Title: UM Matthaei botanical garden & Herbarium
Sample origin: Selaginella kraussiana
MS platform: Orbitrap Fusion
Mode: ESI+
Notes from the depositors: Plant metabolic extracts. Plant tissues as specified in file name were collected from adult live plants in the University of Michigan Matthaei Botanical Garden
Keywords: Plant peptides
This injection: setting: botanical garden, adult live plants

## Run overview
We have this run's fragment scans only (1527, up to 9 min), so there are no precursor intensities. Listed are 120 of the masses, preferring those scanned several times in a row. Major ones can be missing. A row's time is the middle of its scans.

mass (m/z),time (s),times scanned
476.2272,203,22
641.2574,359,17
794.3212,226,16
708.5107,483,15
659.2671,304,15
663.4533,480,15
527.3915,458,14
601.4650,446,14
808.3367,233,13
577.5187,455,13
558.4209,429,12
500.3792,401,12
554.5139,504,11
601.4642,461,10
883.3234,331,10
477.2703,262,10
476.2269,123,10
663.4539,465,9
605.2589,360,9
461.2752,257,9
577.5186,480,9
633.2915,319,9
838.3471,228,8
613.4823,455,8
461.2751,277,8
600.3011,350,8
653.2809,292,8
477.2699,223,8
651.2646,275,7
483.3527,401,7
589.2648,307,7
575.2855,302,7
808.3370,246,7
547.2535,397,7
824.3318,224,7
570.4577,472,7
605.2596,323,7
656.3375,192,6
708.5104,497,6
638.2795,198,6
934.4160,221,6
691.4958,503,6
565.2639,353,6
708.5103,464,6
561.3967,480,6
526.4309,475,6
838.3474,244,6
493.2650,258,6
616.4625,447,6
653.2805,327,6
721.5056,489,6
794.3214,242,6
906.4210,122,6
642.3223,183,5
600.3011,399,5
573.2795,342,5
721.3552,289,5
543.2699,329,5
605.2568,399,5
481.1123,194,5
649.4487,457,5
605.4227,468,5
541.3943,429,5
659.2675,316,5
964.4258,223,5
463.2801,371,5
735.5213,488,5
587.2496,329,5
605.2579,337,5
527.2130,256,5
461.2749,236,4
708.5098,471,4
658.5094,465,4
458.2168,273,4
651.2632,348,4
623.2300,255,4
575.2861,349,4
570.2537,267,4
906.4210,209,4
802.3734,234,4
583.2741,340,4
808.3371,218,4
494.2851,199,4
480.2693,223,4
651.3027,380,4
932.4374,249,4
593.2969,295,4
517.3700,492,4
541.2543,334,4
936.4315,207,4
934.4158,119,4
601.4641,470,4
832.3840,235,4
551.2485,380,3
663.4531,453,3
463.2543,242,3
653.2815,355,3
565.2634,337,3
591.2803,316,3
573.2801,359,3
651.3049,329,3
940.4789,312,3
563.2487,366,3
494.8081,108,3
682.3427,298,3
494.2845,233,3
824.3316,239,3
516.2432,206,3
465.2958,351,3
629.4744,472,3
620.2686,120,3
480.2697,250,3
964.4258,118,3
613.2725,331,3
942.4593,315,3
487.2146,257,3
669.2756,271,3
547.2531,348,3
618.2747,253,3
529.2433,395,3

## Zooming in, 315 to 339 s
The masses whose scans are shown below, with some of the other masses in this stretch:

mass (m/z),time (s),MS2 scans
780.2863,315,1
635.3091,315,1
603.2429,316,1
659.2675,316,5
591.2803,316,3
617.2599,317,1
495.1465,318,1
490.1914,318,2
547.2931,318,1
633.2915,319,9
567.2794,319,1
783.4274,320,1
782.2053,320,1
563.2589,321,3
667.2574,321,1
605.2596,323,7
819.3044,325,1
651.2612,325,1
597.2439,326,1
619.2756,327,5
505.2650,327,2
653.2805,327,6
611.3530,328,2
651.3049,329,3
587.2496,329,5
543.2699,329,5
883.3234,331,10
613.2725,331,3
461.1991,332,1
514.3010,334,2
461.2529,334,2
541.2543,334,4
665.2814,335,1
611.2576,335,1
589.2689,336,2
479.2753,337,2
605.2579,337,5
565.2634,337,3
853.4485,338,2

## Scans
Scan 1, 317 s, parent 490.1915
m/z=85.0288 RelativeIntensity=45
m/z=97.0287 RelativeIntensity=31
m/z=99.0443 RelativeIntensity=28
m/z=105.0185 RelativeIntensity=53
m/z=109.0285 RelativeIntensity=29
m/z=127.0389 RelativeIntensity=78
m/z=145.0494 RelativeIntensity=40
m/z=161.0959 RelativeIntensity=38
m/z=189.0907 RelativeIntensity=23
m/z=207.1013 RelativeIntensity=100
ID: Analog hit: a known compound | Cc1cc(OC2OC(COC(=O)CC(=O)O)C(O)C(O)C2O)c(C(C)C)cc1O | [M+NH4]+ | delta +58.0055 | +C2H2O2. Ion C21H32NO12+, neutral C21H28O12. The link is tentative.
Peaks:
  85.0288: C4H5O2+
  97.0287: C5H5O2+
  99.0443: C5H7O2+
  105.0185: C3H5O4+
  109.0285: C6H5O2+
  127.0389: C6H7O3+
  145.0494: C6H9O4+
  207.1013: C12H15O3+

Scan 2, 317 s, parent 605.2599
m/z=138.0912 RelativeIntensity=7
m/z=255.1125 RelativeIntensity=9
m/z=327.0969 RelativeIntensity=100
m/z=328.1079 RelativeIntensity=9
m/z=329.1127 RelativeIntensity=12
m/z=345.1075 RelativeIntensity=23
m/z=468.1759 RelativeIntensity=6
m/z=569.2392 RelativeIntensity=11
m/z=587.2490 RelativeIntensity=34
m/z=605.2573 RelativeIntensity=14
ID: Likely formula C32H36N4O8 ([M+H]+, ion C32H37N4O8+). Estimated probability 0.96.
Peaks:
  138.0912: C8H12NO+
  255.1125: C15H15N2O2+
  327.0969: C17H15N2O5+
  328.1079: C20H14N3O2+
  329.1127: C17H17N2O5+
  345.1075: C17H17N2O6+
  468.1759: C24H26N3O7+ (loss of C8H11NO)
  569.2392: C32H33N4O6+ (loss of 2 H2O)
  587.2490: C32H35N4O7+ (loss of H2O)
  605.2573: precursor

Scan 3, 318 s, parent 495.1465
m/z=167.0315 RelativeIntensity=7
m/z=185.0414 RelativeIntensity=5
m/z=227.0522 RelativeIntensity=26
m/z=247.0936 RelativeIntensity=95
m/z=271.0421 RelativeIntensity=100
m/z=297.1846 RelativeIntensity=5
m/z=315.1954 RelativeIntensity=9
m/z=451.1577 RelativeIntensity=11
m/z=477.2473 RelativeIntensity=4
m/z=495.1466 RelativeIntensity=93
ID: Elutes with scan 1, and together they fit one molecule, C21H28O12, as [M+NH4]+ there and [M+Na]+ here. That would make the ion C21H28NaO12+.
Peaks:
  167.0315: C6H8NaO4+
  185.0414: C6H10NaO5+
  227.0522: C8H12NaO6+
  247.0936: C12H16NaO4+
  271.0421: C9H12NaO8+
  451.1577: C20H28NaO10+ (loss of CO2)
  495.1466: precursor

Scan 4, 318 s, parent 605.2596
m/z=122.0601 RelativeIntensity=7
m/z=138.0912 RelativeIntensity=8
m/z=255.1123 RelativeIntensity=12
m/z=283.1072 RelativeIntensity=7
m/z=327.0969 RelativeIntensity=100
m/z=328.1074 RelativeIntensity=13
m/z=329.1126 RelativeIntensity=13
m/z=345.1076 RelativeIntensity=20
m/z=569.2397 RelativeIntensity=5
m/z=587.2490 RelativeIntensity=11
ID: Likely formula C32H36N4O8 ([M+H]+, ion C32H37N4O8+). Estimated probability 0.97. Likely class: Tetrapyrroles and derivatives.
Peaks:
  122.0601: C7H8NO+
  138.0912: C8H12NO+
  255.1123: C15H15N2O2+
  283.1072: C16H15N2O3+
  327.0969: C17H15N2O5+
  328.1074: C20H14N3O2+
  329.1126: C17H17N2O5+
  345.1076: C17H17N2O6+
  569.2397: C32H33N4O6+ (loss of 2 H2O)
  587.2490: C32H35N4O7+ (loss of H2O)

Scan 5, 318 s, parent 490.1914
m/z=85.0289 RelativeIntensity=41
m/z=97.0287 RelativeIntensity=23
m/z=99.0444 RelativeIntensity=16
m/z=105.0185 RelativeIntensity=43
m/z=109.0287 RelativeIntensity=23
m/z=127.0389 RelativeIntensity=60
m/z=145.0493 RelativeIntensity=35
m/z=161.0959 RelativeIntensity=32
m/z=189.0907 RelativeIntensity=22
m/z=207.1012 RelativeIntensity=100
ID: Likely formula C21H28O12 ([M+NH4]+, ion C21H32NO12+). Estimated probability 0.99.
Peaks:
  85.0289: C4H5O2+
  97.0287: C5H5O2+
  99.0444: C5H7O2+
  105.0185: C3H5O4+
  109.0287: C6H5O2+
  127.0389: C6H7O3+
  145.0493: C6H9O4+
  161.0959: C11H13O+
  189.0907: C12H13O2+
  207.1012: C12H15O3+

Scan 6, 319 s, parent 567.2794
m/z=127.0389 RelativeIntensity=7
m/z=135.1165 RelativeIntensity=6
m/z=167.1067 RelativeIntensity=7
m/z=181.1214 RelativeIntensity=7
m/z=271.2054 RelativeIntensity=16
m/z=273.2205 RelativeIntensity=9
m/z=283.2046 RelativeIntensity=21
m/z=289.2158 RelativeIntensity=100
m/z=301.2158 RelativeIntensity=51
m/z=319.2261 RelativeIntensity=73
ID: Likely formula C29H42O11 ([M+H]+, ion C29H43O11+). Estimated probability 0.84.
Structure candidates for C29H42O11 [M+H]+, most likely first:
  C=C1CCC2C(C)(COC3OC(COC(=O)CC(=O)O)C(O)C(O)C3O)CCCC2(C)C1CCC1=CCOC1=O, p=0.15
  not listed, p=0.85
Peaks:
  127.0389: C6H7O3+
  135.1165: C10H15+
  167.1067: C10H15O2+
  271.2054: C19H27O+
  273.2205: C19H29O+
  283.2046: C20H27O+
  289.2158: C19H29O2+
  301.2158: C20H29O2+
  319.2261: C20H31O3+

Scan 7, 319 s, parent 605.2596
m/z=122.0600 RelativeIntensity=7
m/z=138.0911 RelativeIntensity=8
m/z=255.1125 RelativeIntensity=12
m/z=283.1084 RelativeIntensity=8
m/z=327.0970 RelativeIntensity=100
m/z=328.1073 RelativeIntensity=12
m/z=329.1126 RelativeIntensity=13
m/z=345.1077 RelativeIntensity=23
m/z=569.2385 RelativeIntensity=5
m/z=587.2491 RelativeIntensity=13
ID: Likely formula C32H36N4O8 ([M+H]+, ion C32H37N4O8+). Estimated probability 0.97.
Peaks:
  122.0600: C7H8NO+
  138.0911: C8H12NO+
  255.1125: C15H15N2O2+
  283.1084: C16H15N2O3+
  327.0970: C17H15N2O5+
  328.1073: C20H14N3O2+
  329.1126: C17H17N2O5+
  345.1077: C17H17N2O6+
  569.2385: C32H33N4O6+ (loss of 2 H2O)
  587.2491: C32H35N4O7+ (loss of H2O)

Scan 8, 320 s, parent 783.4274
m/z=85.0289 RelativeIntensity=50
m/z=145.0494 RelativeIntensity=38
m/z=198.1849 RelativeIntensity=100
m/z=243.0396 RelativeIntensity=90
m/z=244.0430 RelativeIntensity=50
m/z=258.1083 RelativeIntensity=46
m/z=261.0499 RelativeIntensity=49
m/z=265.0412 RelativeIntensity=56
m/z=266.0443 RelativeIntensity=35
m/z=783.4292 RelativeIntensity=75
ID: Small ions: 85.0289 C4H5O2+. No confident formula. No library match.

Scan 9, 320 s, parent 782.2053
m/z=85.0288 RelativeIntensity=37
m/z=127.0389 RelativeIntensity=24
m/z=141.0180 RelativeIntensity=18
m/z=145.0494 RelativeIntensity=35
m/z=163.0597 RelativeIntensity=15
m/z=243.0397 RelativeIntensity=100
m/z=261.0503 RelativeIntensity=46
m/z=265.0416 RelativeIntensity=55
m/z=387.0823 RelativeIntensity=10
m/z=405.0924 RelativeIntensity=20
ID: Small ions: 85.0288 C4H5O2+. No confident formula. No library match.

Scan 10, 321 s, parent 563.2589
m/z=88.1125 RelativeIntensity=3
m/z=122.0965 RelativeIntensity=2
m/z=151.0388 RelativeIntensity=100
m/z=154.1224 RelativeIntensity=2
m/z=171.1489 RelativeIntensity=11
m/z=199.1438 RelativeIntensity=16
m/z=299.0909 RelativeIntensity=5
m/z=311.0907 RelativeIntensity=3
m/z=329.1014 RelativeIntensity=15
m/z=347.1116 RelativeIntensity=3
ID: Tentative formulas, best first: C28H39N2O10+, score 0.15. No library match.

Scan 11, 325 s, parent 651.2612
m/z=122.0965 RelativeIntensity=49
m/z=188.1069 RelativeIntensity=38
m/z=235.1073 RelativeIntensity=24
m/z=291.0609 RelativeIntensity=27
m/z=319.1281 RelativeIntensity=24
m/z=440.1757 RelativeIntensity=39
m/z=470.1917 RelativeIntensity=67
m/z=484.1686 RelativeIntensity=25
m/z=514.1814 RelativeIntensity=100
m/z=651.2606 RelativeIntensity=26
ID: Small ions: 122.0965 C8H12N+. No confident formula. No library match.

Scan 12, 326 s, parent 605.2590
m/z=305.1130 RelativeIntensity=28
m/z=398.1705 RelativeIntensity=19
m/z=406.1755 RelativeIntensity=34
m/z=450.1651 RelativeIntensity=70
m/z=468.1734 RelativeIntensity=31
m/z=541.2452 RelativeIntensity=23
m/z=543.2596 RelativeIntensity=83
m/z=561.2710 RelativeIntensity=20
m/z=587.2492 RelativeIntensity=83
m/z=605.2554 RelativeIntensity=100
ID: Tentative composition C29H42NaO12+. A better scan would help confirm this. Estimated probability 0.59.
Peaks:
  398.1705: C21H27NaO6+•
  543.2596: C28H40NaO9+ (loss of CH2O3)
  587.2492: C29H40NaO11+ (loss of H2O)
  605.2554: precursor

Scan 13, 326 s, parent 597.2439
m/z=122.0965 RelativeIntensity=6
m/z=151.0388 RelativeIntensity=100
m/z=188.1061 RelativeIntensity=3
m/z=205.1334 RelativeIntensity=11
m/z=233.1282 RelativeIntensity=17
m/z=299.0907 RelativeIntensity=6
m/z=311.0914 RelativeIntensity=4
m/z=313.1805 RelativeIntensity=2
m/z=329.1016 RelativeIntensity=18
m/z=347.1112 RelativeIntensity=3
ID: Tentative composition C31H37N2O10+. Estimated probability 0.51.
Peaks:
  122.0965: C8H12N+
  151.0388: C8H7O3+
  205.1334: C12H17N2O+
  233.1282: C13H17N2O2+
  299.0907: C17H15O5+
  329.1016: C18H17O6+

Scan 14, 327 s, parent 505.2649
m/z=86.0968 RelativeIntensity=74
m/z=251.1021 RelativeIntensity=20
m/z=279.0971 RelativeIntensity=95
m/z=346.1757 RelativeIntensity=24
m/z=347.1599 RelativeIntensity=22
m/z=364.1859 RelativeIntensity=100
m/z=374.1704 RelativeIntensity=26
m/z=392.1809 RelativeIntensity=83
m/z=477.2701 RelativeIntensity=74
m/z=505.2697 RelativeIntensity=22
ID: Likely formula C25H36N4O7 ([M+H]+, ion C25H37N4O7+). Estimated probability 0.98.
Peaks:
  86.0968: C5H12N+
  251.1021: C12H15N2O4+
  279.0971: C13H15N2O5+
  346.1757: C18H24N3O4+ (loss of C7H13NO3)
  347.1599: C18H23N2O5+ (loss of C7H14N2O2)
  364.1859: C18H26N3O5+ (loss of C7H11NO2)
  374.1704: C19H24N3O5+ (loss of C6H13NO2)
  392.1809: C19H26N3O6+ (loss of C6H11NO)
  477.2701: C24H37N4O6+ (loss of CO)
  505.2697: precursor

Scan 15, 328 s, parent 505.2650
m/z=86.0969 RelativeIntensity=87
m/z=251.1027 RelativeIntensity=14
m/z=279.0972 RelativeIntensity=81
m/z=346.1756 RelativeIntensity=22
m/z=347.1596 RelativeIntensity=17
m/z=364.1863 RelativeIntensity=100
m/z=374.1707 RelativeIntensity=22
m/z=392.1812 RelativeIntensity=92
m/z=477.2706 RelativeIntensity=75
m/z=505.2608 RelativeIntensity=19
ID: Likely formula C25H36N4O7 ([M+H]+, ion C25H37N4O7+). Estimated probability 0.98.
Peaks:
  86.0969: C5H12N+
  251.1027: C12H15N2O4+
  279.0972: C13H15N2O5+
  346.1756: C18H24N3O4+ (loss of C7H13NO3)
  347.1596: C18H23N2O5+ (loss of C7H14N2O2)
  364.1863: C18H26N3O5+ (loss of C7H11NO2)
  374.1707: C19H24N3O5+ (loss of C6H13NO2)
  392.1812: C19H26N3O6+ (loss of C6H11NO)
  477.2706: C24H37N4O6+ (loss of CO)
  505.2608: precursor

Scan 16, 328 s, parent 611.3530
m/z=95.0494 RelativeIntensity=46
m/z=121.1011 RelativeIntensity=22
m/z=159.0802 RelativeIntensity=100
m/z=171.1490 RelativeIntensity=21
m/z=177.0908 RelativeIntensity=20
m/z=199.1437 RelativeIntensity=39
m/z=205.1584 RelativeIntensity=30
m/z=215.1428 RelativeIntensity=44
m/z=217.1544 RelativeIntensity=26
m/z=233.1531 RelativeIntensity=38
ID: Small ions: 121.1011 C9H13+, 95.0494 C6H7O+. Tentative formulas, best first: C31H51N2O10+, score 0.14. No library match.

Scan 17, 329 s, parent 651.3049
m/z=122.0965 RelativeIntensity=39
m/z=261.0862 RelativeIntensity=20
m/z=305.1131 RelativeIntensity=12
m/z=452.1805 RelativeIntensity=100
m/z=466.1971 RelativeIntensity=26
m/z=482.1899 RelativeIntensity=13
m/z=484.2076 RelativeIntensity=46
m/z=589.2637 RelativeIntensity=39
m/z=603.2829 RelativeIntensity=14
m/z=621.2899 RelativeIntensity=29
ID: Small ions: 122.0965 C8H12N+. No confident formula. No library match.

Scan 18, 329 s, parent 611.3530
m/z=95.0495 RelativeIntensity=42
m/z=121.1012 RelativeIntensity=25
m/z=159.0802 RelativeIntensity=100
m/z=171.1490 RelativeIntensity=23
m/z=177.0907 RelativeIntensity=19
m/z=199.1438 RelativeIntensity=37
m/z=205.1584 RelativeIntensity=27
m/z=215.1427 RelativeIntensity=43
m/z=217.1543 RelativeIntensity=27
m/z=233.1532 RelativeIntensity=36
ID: Small ions: 121.1012 C9H13+, 95.0495 C6H7O+. Tentative formulas, best first: C31H51N2O10+, score 0.14. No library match.

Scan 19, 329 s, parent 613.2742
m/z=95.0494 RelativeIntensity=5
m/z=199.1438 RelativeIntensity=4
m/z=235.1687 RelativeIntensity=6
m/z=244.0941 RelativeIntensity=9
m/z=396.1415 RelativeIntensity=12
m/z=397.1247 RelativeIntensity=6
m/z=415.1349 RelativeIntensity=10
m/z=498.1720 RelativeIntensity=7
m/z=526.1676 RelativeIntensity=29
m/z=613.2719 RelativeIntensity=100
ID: Small ions: 95.0494 C6H7O+. No confident formula. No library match.

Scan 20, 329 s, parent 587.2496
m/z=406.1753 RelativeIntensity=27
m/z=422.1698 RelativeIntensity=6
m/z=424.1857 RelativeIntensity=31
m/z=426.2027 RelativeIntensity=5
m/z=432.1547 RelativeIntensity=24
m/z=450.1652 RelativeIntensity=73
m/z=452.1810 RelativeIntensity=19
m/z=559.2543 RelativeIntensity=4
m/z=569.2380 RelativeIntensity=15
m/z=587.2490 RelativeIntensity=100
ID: Mass differences fit H2O to 569.2380. Tentative formulas, best first: C32H35N4O7+, score 0.32. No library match.

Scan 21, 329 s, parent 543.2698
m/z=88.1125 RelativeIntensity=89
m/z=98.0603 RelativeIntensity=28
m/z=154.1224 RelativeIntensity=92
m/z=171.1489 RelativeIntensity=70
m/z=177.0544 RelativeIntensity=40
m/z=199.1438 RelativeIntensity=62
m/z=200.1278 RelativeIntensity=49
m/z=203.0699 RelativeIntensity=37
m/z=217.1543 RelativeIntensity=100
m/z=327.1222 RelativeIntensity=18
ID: Tentative formulas, best first: C29H39N2O8+, score 0.62. The first would be C29H38N2O8 as [M+H]+. If C29H39N2O8+: assigned ions: 327.1222 C19H19O5+, 217.1543 C10H21N2O3+, 203.0699 C12H11O3+, 200.1278 C10H18NO3+, 199.1438 C10H19N2O2+, 177.0544 C10H9O3+, 171.1489 C9H19N2O+, 154.1224 C9H16NO+, 98.0603 C5H8NO+, 88.1125 C5H14N+. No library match.

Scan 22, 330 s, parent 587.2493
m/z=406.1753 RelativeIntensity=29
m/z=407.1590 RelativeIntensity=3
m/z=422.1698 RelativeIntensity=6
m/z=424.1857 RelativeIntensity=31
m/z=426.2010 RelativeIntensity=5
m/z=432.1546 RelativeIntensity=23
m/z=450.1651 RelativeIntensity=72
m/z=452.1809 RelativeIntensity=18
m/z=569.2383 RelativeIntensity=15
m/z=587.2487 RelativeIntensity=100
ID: Mass differences fit H2O to 569.2383. Tentative formulas, best first: C32H35N4O7+, score 0.27. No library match.

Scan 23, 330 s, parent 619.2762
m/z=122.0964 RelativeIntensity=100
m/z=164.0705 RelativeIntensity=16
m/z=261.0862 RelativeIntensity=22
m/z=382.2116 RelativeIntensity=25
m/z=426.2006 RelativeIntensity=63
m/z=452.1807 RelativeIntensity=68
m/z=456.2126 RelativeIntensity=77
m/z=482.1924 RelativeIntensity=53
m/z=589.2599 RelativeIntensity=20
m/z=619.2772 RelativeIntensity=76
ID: Likely formula C33H38N4O8 ([M+H]+, ion C33H39N4O8+). A better scan would help confirm this. Estimated probability 0.71.
Peaks:
  122.0964: C8H12N+
  164.0705: C9H10NO2+
  261.0862: C13H13N2O4+
  382.2116: C22H28N3O3+
  452.1807: C24H26N3O6+ (loss of C9H13NO2)
  456.2126: C24H30N3O6+ (loss of C9H9NO2)
  482.1924: C25H28N3O7+ (loss of C8H11NO)
  619.2772: precursor

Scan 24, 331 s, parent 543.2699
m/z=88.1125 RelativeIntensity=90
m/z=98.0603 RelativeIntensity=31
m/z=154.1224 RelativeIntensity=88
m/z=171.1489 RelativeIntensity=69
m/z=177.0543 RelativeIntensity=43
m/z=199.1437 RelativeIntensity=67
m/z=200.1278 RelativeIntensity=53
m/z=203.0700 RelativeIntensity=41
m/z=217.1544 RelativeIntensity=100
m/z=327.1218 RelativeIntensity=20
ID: Tentative formulas, best first: C29H39N2O8+, score 0.65. The first would be C29H38N2O8 as [M+H]+. If C29H39N2O8+: fragment formulas: 327.1218 C19H19O5+, 217.1544 C10H21N2O3+, 203.0700 C12H11O3+, 200.1278 C10H18NO3+, 199.1437 C10H19N2O2+, 177.0543 C10H9O3+, 171.1489 C9H19N2O+, 154.1224 C9H16NO+, 98.0603 C5H8NO+, 88.1125 C5H14N+. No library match.

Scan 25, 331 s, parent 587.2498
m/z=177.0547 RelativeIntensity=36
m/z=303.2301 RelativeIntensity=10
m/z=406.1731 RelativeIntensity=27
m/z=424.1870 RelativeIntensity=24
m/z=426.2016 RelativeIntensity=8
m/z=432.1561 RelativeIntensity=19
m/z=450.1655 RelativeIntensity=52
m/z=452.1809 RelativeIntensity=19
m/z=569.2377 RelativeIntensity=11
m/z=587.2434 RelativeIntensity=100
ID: Mass differences fit H2O to 569.2377. Tentative formulas, best first: C32H35N4O7+, score 0.25. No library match.

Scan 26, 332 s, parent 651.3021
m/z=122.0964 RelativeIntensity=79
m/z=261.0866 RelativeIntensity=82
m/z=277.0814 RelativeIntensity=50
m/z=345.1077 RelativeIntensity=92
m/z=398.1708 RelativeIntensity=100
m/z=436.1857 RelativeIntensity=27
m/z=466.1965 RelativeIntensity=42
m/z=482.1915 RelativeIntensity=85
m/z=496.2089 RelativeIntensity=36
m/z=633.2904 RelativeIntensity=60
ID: Mass differences fit H2O to 633.2904. Small ions: 122.0964 C8H12N+. Tentative formulas, best first: C34H43N4O9+, score 0.22. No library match.

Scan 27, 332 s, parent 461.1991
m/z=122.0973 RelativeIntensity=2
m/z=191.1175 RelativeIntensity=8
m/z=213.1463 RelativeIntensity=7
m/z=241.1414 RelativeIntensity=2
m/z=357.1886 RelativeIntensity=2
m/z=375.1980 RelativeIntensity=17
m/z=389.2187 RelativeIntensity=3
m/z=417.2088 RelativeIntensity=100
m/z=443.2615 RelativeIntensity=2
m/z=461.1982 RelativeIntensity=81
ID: Tentative composition C19H34NaO11+. Estimated probability 0.67.
Peaks:
  213.1463: C10H22NaO3+
  375.1980: C16H32NaO8+ (loss of C3H2O3)
  417.2088: C18H34NaO9+ (loss of CO2)
  461.1982: precursor

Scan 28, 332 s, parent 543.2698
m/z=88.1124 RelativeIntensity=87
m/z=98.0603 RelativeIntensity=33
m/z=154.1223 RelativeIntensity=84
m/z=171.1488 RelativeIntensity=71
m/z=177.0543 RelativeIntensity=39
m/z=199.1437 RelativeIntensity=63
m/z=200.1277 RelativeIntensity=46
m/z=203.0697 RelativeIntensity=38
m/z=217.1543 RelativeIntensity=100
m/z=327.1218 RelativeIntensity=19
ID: Tentative formulas, best first: C29H39N2O8+, score 0.85. The first would be C29H38N2O8 as [M+H]+. If C29H39N2O8+: peaks explained: 327.1218 C19H19O5+, 217.1543 C10H21N2O3+, 203.0697 C12H11O3+, 200.1277 C10H18NO3+, 199.1437 C10H19N2O2+, 177.0543 C10H9O3+, 171.1488 C9H19N2O+, 154.1223 C9H16NO+, 98.0603 C5H8NO+, 88.1124 C5H14N+. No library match.

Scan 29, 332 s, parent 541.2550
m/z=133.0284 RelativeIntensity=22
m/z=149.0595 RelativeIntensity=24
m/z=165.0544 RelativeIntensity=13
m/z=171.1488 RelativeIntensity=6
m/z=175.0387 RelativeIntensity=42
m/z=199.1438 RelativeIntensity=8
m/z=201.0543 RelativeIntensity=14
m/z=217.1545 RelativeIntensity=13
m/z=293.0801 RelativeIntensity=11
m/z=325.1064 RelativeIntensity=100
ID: Likely formula C29H36N2O8 ([M+H]+, ion C29H37N2O8+). Estimated probability 0.95.
Peaks:
  133.0284: C8H5O2+
  149.0595: C9H9O2+
  165.0544: C9H9O3+
  171.1488: C9H19N2O+
  175.0387: C10H7O3+
  199.1438: C10H19N2O2+
  201.0543: C12H9O3+
  217.1545: C10H21N2O3+
  293.0801: C18H13O4+
  325.1064: C19H17O5+

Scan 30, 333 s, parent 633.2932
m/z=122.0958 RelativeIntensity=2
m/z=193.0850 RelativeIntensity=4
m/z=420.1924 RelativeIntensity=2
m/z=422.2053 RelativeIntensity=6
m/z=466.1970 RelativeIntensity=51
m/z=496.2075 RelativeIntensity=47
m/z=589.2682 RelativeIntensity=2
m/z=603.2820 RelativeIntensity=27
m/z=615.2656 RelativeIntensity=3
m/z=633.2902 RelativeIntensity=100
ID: Tentative composition C33H45O12+. A better scan would help confirm this. Estimated probability 0.53.
Peaks:
  466.1970: C27H30O7+•
  496.2075: C28H32O8+•
  603.2820: C32H43O11+ (loss of CH2O)
  633.2902: precursor

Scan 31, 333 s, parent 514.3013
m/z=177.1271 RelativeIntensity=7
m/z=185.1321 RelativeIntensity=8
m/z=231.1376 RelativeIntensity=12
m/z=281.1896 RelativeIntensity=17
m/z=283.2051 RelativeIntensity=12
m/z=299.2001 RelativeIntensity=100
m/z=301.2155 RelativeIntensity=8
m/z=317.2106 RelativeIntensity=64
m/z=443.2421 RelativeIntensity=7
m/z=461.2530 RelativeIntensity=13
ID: Likely formula C26H40O9 ([M+NH4]+, ion C26H44NO9+). Some main peaks are unassigned, so the spectrum may be mixed.

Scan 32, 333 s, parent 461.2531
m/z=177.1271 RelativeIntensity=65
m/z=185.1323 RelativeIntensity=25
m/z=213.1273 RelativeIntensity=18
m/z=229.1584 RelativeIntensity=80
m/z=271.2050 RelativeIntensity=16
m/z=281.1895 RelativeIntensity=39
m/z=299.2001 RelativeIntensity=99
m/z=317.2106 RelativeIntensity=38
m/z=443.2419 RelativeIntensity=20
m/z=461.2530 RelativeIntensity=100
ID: Elutes with scan 31, and the two masses fit one molecule, C26H40O9, as [M+NH4]+ there and [M+H-2H2O]+ here. That would make the ion C26H37O7+.
Peaks:
  177.1271: C12H17O+
  185.1323: C14H17+
  213.1273: C15H17O+
  229.1584: C16H21O+
  271.2050: C19H27O+ (loss of C7H10O6)
  281.1895: C20H25O+ (loss of C6H12O6)
  299.2001: C20H27O2+ (loss of C6H10O5)
  317.2106: C20H29O3+ (loss of C6H8O4)
  443.2419: C26H35O6+ (loss of H2O)
  461.2530: precursor

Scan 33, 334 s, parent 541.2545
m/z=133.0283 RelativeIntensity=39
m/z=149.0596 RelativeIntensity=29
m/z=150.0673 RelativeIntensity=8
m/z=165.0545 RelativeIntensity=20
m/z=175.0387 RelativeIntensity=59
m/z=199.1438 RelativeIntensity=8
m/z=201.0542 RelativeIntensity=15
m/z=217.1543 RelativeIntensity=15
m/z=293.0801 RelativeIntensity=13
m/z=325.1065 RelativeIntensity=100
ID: Likely formula C29H36N2O8 ([M+H]+, ion C29H37N2O8+). Estimated probability 0.95. Likely class: Carboxylic acids and derivatives.
Peaks:
  133.0283: C8H5O2+
  149.0596: C9H9O2+
  165.0545: C9H9O3+
  175.0387: C10H7O3+
  199.1438: C10H19N2O2+
  201.0542: C12H9O3+
  217.1543: C10H21N2O3+
  293.0801: C18H13O4+
  325.1065: C19H17O5+

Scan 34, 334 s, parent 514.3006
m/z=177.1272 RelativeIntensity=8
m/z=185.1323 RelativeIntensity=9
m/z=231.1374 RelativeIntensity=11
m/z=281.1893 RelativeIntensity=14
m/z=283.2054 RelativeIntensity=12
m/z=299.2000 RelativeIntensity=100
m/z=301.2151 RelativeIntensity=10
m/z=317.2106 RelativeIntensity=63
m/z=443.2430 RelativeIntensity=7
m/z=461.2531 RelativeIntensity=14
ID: Likely formula C26H40O9 ([M+NH4]+, ion C26H44NO9+). Some main peaks are unassigned, so the spectrum may be mixed.

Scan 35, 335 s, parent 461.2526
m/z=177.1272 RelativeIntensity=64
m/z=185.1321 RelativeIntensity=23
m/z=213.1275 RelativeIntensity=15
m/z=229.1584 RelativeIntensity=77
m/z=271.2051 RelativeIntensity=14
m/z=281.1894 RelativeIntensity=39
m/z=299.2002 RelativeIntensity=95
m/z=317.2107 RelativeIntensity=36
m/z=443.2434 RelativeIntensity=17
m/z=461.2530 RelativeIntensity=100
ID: Appears at about the same time as scan 31, and the two masses fit one molecule, C26H40O9, as [M+NH4]+ there and [M+H-2H2O]+ here. So this ion is probably C26H37O7+.
Peaks:
  177.1272: C12H17O+
  185.1321: C14H17+
  213.1275: C15H17O+
  229.1584: C16H21O+
  271.2051: C19H27O+ (loss of C7H10O6)
  281.1894: C20H25O+ (loss of C6H12O6)
  299.2002: C20H27O2+ (loss of C6H10O5)
  317.2107: C20H29O3+ (loss of C6H8O4)
  443.2434: C26H35O6+ (loss of H2O)
  461.2530: precursor

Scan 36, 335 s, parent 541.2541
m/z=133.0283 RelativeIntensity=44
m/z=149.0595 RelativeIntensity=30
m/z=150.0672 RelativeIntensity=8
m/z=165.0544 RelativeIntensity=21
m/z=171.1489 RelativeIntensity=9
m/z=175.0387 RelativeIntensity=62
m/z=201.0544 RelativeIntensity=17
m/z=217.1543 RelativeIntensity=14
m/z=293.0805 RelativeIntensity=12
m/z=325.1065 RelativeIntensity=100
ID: Likely formula C29H36N2O8 ([M+H]+, ion C29H37N2O8+). Estimated probability 0.95.
Peaks:
  133.0283: C8H5O2+
  149.0595: C9H9O2+
  165.0544: C9H9O3+
  171.1489: C9H19N2O+
  175.0387: C10H7O3+
  201.0544: C12H9O3+
  217.1543: C10H21N2O3+
  293.0805: C18H13O4+
  325.1065: C19H17O5+

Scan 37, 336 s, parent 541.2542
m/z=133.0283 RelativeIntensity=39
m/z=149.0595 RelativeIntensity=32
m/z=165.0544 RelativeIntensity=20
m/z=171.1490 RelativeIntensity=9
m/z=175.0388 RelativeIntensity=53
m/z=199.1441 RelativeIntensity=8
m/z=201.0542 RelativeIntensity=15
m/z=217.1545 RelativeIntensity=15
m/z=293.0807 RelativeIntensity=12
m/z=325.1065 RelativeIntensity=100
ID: Likely formula C29H36N2O8 ([M+H]+, ion C29H37N2O8+). Estimated probability 0.95.
Peaks:
  133.0283: C8H5O2+
  149.0595: C9H9O2+
  165.0544: C9H9O3+
  171.1490: C9H19N2O+
  175.0388: C10H7O3+
  199.1441: C10H19N2O2+
  201.0542: C12H9O3+
  217.1545: C10H21N2O3+
  293.0807: C18H13O4+
  325.1065: C19H17O5+

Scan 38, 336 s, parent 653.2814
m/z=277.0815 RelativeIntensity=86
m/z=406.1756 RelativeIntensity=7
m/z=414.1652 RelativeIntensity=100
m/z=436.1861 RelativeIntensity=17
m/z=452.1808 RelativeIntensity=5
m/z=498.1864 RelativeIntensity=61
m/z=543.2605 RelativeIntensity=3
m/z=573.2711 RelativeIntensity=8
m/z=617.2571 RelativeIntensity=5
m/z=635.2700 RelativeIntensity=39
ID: Tentative composition C33H41N4O10+. Another ion of the same compound would help confirm this. Estimated probability 0.73.
Peaks:
  277.0815: C13H13N2O5+
  406.1756: C23H24N3O4+
  414.1652: C21H24N3O6+
  436.1861: C24H26N3O5+
  452.1808: C24H26N3O6+
  498.1864: C25H28N3O8+ (loss of C8H13NO2)
  635.2700: C33H39N4O9+ (loss of H2O)

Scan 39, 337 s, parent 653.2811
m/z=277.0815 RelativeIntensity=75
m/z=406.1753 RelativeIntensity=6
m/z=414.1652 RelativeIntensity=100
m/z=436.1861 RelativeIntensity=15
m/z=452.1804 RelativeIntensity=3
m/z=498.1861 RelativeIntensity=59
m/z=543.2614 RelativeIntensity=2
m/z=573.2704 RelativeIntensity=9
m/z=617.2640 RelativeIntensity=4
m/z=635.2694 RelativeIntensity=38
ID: Tentative composition C33H41N4O10+. Another ion of the same compound would help confirm this. Estimated probability 0.74.
Peaks:
  277.0815: C13H13N2O5+
  406.1753: C23H24N3O4+
  414.1652: C21H24N3O6+
  436.1861: C24H26N3O5+
  498.1861: C25H28N3O8+ (loss of C8H13NO2)
  635.2694: C33H39N4O9+ (loss of H2O)

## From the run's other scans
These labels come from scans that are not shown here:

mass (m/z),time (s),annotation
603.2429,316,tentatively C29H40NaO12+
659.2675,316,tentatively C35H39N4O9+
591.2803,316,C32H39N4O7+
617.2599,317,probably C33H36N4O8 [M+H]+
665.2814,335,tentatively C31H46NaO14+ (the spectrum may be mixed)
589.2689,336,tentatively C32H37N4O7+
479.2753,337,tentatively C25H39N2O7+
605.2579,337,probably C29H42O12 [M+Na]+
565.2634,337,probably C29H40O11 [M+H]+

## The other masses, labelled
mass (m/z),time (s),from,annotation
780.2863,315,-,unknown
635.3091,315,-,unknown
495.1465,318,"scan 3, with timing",probably [M+Na]+ of the molecule that gives 490.1914 (C21H28O12)
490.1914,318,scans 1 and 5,probably C21H28O12 [M+NH4]+
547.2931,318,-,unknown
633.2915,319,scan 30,tentatively C33H45O12+
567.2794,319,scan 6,probably C29H42O11 [M+H]+
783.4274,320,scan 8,unknown
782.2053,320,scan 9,unknown
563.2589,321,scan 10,unknown
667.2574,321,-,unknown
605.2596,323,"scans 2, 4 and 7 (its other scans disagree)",probably C32H36N4O8 [M+H]+
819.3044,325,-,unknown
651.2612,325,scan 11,unknown
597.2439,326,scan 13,tentatively C31H37N2O10+
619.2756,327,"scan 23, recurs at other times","probably C33H38N4O8 [M+H]+ (perhaps background, or a peak's tail)"
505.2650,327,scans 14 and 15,probably C25H36N4O7 [M+H]+
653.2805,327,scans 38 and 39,tentatively C33H41N4O10+
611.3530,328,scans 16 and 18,unknown
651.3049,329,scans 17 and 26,unknown
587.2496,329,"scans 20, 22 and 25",unknown
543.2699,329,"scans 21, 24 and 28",unknown
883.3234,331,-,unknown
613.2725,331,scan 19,unknown
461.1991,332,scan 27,tentatively C19H34NaO11+
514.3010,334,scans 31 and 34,probably C26H40O9 [M+NH4]+ (the spectrum may be mixed)
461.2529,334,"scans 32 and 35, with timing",probably [M+H-2H2O]+ of the molecule that gives 514.3010 (C26H40O9)
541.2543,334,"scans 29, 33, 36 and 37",probably C29H36N2O8 [M+H]+
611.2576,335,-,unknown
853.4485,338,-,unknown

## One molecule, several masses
- At 318 s, 2 masses probably come from one molecule, C21H28O12: 490.1914 [M+NH4]+ and 495.1465 [M+Na]+.
- At 334 s, 2 masses probably come from one molecule, C26H40O9: 514.3010 [M+NH4]+ and 461.2529 [M+H-2H2O]+.